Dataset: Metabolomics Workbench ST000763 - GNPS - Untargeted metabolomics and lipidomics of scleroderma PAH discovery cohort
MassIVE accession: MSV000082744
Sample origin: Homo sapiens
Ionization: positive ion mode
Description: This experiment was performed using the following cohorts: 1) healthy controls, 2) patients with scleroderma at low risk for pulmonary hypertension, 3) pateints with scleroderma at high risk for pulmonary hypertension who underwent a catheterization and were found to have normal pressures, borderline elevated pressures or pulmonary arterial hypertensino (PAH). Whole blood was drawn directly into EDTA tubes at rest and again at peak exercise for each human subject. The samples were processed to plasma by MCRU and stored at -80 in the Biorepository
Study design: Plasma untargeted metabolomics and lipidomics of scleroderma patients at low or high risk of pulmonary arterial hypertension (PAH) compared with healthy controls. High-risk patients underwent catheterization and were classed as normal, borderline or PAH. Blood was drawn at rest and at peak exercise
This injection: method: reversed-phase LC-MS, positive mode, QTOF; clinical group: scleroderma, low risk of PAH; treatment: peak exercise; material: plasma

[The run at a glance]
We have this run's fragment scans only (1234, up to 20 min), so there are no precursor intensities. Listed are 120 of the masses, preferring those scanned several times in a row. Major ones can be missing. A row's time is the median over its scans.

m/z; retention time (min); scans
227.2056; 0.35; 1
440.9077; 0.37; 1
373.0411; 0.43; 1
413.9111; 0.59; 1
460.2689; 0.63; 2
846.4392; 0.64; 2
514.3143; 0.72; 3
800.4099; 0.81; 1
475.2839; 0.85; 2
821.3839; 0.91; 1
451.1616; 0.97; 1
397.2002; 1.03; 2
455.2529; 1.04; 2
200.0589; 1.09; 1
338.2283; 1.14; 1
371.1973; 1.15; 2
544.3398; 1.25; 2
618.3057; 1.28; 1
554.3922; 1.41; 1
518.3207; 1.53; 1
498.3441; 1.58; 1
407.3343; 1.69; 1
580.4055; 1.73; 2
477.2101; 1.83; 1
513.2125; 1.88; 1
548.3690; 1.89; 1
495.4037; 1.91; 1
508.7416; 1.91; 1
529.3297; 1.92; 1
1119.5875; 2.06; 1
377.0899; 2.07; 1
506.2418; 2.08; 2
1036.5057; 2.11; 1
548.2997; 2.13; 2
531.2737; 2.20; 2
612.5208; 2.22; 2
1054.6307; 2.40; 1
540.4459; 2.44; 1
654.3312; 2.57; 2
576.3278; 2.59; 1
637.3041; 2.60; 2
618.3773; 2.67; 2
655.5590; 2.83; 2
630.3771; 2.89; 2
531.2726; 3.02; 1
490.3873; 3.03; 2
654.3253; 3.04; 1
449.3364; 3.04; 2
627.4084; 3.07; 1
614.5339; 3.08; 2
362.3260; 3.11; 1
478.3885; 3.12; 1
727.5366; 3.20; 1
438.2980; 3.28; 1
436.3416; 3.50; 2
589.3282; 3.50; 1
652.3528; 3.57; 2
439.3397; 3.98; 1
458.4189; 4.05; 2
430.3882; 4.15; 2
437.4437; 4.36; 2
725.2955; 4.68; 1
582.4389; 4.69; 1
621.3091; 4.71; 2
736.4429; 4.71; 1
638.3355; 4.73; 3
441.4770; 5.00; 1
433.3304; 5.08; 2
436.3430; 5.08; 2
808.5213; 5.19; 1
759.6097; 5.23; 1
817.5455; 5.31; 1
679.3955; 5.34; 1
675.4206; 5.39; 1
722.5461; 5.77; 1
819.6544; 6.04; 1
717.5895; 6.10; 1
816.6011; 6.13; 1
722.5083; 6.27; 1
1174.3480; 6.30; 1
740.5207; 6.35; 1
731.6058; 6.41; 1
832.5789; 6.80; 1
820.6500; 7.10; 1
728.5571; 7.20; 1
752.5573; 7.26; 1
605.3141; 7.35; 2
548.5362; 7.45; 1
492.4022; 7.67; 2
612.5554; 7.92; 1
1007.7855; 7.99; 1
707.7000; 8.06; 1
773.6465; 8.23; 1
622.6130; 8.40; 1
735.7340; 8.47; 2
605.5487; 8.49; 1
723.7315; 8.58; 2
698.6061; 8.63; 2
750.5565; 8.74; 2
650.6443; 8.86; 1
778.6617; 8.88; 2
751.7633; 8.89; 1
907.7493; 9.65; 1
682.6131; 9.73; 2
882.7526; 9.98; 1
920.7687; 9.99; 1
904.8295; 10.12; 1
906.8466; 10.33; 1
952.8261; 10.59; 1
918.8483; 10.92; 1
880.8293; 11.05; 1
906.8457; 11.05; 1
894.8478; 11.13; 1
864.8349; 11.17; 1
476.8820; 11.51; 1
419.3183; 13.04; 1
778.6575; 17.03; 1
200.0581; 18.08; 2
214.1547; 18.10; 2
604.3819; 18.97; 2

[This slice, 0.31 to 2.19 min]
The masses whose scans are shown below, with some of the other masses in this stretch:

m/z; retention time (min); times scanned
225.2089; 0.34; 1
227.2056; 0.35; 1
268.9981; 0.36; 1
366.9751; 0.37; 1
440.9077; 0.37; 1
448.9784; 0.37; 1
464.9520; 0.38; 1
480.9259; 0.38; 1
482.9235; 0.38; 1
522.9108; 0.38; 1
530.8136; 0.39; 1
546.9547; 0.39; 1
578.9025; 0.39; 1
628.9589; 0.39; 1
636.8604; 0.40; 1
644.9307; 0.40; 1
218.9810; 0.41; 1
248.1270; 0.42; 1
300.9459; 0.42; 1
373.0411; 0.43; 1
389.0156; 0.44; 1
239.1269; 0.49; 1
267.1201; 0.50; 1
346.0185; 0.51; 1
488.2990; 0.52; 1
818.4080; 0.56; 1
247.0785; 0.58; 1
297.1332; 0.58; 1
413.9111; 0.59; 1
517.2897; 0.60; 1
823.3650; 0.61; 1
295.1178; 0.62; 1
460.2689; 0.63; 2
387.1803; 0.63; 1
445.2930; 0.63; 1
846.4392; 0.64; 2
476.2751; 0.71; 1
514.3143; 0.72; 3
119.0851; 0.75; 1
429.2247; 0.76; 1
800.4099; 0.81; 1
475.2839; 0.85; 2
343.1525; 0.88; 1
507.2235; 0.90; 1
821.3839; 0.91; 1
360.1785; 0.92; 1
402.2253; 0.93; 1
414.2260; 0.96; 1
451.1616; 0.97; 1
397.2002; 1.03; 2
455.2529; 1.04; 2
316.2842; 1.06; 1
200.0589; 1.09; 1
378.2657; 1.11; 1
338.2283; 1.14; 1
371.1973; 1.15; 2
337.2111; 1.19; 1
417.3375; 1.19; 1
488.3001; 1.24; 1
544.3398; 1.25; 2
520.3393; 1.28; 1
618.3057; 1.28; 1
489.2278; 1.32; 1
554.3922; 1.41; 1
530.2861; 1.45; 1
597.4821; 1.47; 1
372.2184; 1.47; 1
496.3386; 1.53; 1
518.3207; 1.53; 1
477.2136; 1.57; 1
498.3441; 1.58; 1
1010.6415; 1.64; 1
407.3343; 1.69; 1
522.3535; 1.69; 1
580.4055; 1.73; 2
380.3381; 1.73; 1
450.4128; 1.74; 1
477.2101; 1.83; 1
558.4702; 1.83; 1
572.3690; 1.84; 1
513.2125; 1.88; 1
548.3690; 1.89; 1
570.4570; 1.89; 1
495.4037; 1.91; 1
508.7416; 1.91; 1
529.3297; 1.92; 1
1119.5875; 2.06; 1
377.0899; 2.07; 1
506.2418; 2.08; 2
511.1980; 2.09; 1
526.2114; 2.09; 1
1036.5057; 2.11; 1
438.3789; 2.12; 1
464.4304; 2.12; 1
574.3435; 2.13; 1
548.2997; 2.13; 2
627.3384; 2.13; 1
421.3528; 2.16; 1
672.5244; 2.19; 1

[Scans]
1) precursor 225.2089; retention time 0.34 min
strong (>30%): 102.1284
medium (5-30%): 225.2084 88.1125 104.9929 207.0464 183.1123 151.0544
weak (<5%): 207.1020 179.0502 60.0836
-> Fragments with one fitting formula: 102.1284 C6H16N+, 88.1125 C5H14N+. Formula: undetermined. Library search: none.

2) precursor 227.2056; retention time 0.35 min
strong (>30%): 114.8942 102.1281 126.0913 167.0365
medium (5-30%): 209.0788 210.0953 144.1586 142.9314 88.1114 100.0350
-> Formula: undetermined. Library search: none.

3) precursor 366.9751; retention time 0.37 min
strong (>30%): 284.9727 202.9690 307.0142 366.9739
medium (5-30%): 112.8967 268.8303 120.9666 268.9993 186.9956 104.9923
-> Likely inorganic or metal-containing ion.

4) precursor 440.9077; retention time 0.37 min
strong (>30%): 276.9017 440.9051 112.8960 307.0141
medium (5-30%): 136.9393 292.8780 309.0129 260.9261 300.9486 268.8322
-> Likely inorganic or metal-containing ion.

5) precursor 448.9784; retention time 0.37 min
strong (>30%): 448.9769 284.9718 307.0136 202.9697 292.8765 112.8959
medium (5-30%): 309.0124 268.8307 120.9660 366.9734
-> Likely inorganic or metal-containing ion.

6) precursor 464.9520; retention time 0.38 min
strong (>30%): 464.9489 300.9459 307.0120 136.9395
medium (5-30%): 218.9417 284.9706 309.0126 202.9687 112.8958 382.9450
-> Likely inorganic or metal-containing ion.

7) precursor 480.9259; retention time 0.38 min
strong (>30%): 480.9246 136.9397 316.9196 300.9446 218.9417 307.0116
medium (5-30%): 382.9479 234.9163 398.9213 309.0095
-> Likely inorganic or metal-containing ion.

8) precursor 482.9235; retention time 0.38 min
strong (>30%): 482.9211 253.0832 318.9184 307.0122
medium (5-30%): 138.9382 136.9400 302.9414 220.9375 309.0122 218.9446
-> Likely inorganic or metal-containing ion. This scan alone may not settle the call.

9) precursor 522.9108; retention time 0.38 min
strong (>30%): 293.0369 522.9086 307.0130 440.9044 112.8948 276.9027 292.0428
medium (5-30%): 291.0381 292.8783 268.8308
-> Likely inorganic or metal-containing ion.

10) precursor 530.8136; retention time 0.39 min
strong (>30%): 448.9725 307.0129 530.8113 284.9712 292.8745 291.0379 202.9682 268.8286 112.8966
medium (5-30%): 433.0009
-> Likely inorganic or metal-containing ion.

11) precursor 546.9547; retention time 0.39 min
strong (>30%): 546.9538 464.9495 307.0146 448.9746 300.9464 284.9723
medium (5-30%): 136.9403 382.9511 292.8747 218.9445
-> Likely inorganic or metal-containing ion.

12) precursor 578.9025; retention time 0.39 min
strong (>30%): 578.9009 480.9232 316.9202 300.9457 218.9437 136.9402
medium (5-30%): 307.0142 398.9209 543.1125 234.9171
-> Likely inorganic or metal-containing ion.

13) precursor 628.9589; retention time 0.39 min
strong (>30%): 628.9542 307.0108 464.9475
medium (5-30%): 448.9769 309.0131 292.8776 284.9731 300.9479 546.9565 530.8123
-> Likely inorganic or metal-containing ion. This scan alone may not settle the call.

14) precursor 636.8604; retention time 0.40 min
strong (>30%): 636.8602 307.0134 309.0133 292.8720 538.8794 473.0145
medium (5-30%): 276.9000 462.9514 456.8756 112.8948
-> Likely inorganic or metal-containing ion. This scan alone may not settle the call.

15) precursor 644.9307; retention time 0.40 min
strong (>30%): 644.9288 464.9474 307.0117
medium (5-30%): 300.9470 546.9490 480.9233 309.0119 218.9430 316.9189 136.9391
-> Likely inorganic or metal-containing ion.

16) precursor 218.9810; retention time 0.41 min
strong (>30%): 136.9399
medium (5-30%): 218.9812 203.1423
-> Tentative formulas, best first: C5H9KO5P+ 0.09. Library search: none.

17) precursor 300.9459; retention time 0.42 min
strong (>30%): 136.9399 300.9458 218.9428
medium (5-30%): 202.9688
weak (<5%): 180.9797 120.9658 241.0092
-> Likely inorganic or metal-containing ion.

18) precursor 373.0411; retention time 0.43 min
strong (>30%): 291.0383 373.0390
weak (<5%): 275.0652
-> Ion formula probably C16H12F2N2NaO3S+. Another ion of the same compound would help confirm this.
Fragment ions: 275.0652: C14H12FN2OS+ | 373.0390: C16H12F2N2NaO3S+ (precursor)

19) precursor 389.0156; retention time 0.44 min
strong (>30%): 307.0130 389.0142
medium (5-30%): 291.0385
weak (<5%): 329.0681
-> Ion formula probably C16H12F2KN2O3S+. Another ion of the same compound would help confirm this.
Fragment ions: 291.0385: C14H9F2N2OS+ | 307.0130: C12H10F2KN2OS+ | 389.0142: C16H12F2KN2O3S+ (precursor)

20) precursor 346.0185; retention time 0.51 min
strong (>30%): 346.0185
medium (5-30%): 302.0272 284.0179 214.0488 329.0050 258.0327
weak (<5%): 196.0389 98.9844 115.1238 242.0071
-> Likely metal adduct ion.

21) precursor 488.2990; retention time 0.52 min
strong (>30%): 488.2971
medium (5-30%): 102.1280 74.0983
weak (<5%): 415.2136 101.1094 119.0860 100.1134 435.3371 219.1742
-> Fragments with one fitting formula: 119.0860 C9H11+, 102.1280 C6H16N+. Formula: undetermined. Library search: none.

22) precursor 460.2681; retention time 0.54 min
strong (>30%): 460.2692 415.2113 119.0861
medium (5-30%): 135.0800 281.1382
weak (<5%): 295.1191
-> Ion formula probably C26H38NO6+.
Fragment ions: 119.0861: C9H11+ | 135.0800: C9H11O+ | 281.1382: C15H21O5+ | 415.2113: C24H31O6+ | 460.2692: C26H38NO6+ (precursor)

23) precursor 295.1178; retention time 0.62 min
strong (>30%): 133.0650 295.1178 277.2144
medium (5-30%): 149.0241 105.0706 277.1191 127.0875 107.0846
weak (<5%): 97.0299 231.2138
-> C15H19O6+; most likely C15H18O6 as [M+H]+. No structure assigned. This scan alone may not settle the call.
Fragment ions: 105.0706: C8H9+ | 107.0846: C8H11+ | 133.0650: C9H9O+ | 149.0241: C8H5O3+ | 295.1178: C15H19O6+ (precursor)

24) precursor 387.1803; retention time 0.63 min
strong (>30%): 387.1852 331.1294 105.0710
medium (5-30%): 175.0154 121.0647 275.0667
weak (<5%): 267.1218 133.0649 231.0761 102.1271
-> Fragments with one fitting formula: 105.0710 C8H9+, 102.1271 C6H16N+. Formula: undetermined. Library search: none.

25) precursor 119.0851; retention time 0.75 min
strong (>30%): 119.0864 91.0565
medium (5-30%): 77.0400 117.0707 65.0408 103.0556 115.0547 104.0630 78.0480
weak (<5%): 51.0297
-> Ion formula probably C9H11+. May be an in-source fragment.

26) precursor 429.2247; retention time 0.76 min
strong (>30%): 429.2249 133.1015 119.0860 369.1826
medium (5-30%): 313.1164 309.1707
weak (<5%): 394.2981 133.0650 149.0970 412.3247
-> C25H33O6+; most likely C25H32O6 as [M+H]+. No structure assigned.
Fragment ions: 119.0860: C9H11+ | 133.0650: C9H9O+ | 133.1015: C10H13+ | 149.0970: C10H13O+ | 309.1707: C17H25O5+ | 429.2249: C25H33O6+ (precursor)
Possible structures for C25H32O6 [M+H]+ (probability): Cc1ccc(C2OC3COC(c4ccc(C(C)C)cc4)OC3C(C(O)CO)O2)cc1C 0.12 | Cc1ccc(C2OCC3OC(c4ccc(C(C)C)cc4)OC(C(O)CO)C3O2)cc1C 0.06 | not listed 0.82

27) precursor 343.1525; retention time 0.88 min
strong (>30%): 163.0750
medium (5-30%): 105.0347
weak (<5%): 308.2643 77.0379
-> Ion formula probably C20H23O5+. Another ion of the same compound would help confirm this.
Fragment ions: 163.0750: C10H11O2+

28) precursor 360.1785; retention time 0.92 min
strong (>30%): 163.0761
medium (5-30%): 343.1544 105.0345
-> [M+NH4]+ of C20H22O5; a weak lead is Di(propylene glycol) dibenzoate, CC(COCC(C)OC(=O)c1ccccc1)OC(=O)c1ccccc1 or something close to it.
Fragment ions: 105.0345: C7H5O+ | 163.0761: C10H11O2+ | 343.1544: C20H23O5+
Possible structures for C20H22O5 [M+NH4]+ (probability): Di(propylene glycol) dibenzoate, CC(COCC(C)OC(=O)c1ccccc1)OC(=O)c1ccccc1 0.40 | 3-(3-benzoyloxypropoxy)propyl benzoate, O=C(OCCCOCCCOC(=O)c1ccccc1)c1ccccc1 0.08 | 2-(2-benzoyloxypropoxy)propyl benzoate, CC(COC(=O)c1ccccc1)OCC(C)OC(=O)c1ccccc1 0.04 | 2-(1-benzoyloxypropan-2-yloxy)propyl benzoate, CC(COC(=O)c1ccccc1)OC(C)COC(=O)c1ccccc1 0.03 | not listed 0.45

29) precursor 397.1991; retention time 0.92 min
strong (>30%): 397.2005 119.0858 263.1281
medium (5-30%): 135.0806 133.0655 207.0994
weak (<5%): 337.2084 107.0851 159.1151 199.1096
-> Composition C24H29O5+; not identified further.
Fragment ions: 107.0851: C8H11+ | 119.0858: C9H11+ | 133.0655: C9H9O+ | 135.0806: C9H11O+ | 263.1281: C15H19O4+ | 397.2005: C24H29O5+ (precursor)
Possible structures for C24H30O6 [M+H-H2O]+ (probability): Dimethyldibenzylidene sorbitol, Cc1ccc(C2OC3COC(c4ccc(C)c(C)c4)OC3C(C(O)CO)O2)cc1C 0.21 | Cc1ccc(C)c(C2OC3COC(c4cc(C)ccc4C)OC3C(C(O)CO)O2)c1 0.04 | not listed 0.75

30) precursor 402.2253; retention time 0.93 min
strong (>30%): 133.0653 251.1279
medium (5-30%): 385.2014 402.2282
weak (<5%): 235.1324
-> Ion formula probably C23H32NO5+.
Fragment ions: 133.0653: C9H9O+ | 235.1324: C14H19O3+ | 251.1279: C14H19O4+ | 385.2014: C23H29O5+ | 402.2282: C23H32NO5+ (precursor)

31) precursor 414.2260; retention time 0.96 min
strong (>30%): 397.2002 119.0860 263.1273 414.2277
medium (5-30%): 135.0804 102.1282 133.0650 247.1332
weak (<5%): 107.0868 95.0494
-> C24H32NO5+; most likely C24H28O5 as [M+NH4]+. No structure assigned.
Fragment ions: 95.0494: C6H7O+ | 119.0860: C9H11+ | 133.0650: C9H9O+ | 135.0804: C9H11O+ | 247.1332: C15H19O3+ | 263.1273: C15H19O4+ | 397.2002: C24H29O5+ | 414.2277: C24H32NO5+ (precursor)

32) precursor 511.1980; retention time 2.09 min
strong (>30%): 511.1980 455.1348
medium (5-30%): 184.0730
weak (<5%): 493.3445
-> C23H38NaO7P2+; most likely C23H38O7P2 as [M+Na]+. No structure assigned. Another ion of the same compound would help confirm this.
Fragment ions: 455.1348: C19H30NaO7P2+ | 511.1980: C23H38NaO7P2+ (precursor)

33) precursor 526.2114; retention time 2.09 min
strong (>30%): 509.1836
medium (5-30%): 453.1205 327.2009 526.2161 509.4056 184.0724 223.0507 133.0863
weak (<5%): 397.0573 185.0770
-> Tentative formulas, best first: C25H36NO9S+ 0.08. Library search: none.

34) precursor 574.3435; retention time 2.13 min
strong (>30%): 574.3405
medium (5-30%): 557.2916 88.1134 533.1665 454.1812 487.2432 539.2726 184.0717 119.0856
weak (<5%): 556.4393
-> Fragments with one fitting formula: 119.0856 C9H11+. Formula: undetermined. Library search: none.

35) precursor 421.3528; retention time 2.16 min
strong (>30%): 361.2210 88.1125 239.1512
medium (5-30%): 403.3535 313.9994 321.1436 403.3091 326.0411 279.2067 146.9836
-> Ion formula probably C23H49O6+. This scan alone may not settle the call.

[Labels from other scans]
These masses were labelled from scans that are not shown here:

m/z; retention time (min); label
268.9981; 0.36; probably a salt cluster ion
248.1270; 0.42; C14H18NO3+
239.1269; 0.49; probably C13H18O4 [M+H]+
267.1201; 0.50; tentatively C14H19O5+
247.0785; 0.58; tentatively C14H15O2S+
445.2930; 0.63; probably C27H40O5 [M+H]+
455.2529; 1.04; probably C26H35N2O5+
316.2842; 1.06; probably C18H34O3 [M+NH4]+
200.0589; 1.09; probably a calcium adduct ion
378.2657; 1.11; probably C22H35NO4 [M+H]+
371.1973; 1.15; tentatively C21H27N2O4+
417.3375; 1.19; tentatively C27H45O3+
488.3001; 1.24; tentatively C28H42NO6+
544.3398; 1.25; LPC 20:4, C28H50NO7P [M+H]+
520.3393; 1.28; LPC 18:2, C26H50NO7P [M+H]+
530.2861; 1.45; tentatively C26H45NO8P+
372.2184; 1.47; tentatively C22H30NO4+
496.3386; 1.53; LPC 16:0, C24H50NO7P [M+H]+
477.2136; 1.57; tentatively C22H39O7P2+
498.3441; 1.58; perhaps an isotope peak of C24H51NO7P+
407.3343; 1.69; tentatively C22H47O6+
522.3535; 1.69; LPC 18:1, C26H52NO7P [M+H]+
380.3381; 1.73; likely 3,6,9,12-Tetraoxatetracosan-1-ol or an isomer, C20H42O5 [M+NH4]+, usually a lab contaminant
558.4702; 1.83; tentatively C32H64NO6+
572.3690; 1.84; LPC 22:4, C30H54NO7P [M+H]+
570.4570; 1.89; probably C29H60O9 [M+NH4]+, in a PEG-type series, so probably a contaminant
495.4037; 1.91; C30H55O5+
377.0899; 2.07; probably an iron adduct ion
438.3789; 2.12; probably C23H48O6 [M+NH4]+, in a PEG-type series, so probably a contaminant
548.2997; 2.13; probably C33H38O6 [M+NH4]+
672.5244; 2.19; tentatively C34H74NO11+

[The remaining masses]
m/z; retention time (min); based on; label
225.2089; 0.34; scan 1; unknown
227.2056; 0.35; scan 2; unknown
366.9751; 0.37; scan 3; probably an inorganic or metal-containing ion
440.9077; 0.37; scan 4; probably an inorganic or metal-containing ion
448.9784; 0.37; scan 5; probably an inorganic or metal-containing ion
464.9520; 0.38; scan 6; probably an inorganic or metal-containing ion
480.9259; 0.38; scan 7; probably an inorganic or metal-containing ion
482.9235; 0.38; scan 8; probably an inorganic or metal-containing ion
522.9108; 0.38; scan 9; probably an inorganic or metal-containing ion
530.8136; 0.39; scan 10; probably an inorganic or metal-containing ion
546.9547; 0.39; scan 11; probably an inorganic or metal-containing ion
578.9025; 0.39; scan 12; probably an inorganic or metal-containing ion
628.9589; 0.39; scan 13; probably an inorganic or metal-containing ion
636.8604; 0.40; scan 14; probably an inorganic or metal-containing ion
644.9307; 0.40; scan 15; probably an inorganic or metal-containing ion
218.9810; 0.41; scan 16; unknown
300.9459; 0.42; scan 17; probably an inorganic or metal-containing ion
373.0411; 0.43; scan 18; tentatively C16H12F2N2NaO3S+
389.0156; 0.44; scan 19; tentatively C16H12F2KN2O3S+
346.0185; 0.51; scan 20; probably a metal adduct ion
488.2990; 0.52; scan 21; unknown
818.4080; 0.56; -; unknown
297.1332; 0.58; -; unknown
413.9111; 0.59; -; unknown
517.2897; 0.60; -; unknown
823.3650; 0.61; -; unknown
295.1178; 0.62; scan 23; probably C15H18O6 [M+H]+
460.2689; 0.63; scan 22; tentatively C26H38NO6+
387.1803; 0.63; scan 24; unknown
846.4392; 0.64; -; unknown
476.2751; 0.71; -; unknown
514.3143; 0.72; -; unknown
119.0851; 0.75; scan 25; tentatively C9H11+
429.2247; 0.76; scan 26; probably C25H32O6 [M+H]+
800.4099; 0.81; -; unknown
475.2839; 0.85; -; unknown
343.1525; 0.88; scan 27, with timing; probably [M+H]+ of the molecule that gives 360.1785 (tentatively Di(propylene glycol) dibenzoate or an isomer), usually a lab contaminant
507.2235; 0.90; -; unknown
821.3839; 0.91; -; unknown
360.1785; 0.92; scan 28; tentatively Di(propylene glycol) dibenzoate or an isomer, C20H22O5 [M+NH4]+, usually a lab contaminant
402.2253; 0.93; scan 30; tentatively C23H32NO5+
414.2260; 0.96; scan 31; probably C24H28O5 [M+NH4]+
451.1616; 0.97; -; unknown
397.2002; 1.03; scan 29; C24H29O5+
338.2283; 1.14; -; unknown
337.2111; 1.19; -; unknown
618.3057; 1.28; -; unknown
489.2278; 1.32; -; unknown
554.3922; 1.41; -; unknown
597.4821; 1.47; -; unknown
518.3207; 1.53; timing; probably [M+Na]+ of the molecule that gives 496.3386 (LPC 16:0)
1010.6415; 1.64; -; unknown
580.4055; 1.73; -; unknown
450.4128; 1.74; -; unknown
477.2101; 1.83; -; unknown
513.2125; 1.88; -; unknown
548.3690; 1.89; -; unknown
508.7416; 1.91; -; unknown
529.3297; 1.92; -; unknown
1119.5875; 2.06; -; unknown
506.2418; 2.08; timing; probably [M+NH4]+ of the molecule that gives 511.1980 (C23H38O7P2)
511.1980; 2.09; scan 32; probably C23H38O7P2 [M+Na]+
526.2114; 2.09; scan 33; unknown
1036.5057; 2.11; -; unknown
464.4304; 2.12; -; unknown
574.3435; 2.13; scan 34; unknown
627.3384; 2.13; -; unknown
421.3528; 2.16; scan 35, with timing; probably [M+H]+ of the molecule that gives 438.3789 (C23H48O6), in a PEG-type series, so probably a contaminant

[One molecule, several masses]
- At 0.92 min, 2 masses probably come from one molecule, tentatively Di(propylene glycol) dibenzoate or an isomer (C20H22O5), usually a lab contaminant: 360.1785 [M+NH4]+ and 343.1525 [M+H]+.
- At 1.53 min, 2 masses probably come from one molecule, LPC 16:0 (C24H50NO7P): 496.3386 [M+H]+ and 518.3207 [M+Na]+.
- At 2.09 min, 2 masses probably come from one molecule, C23H38O7P2: 511.1980 [M+Na]+ and 506.2418 [M+NH4]+.
- At 2.12 min, 2 masses probably come from one molecule, C23H48O6, in a PEG-type series, so probably a contaminant: 438.3789 [M+NH4]+ and 421.3528 [M+H]+.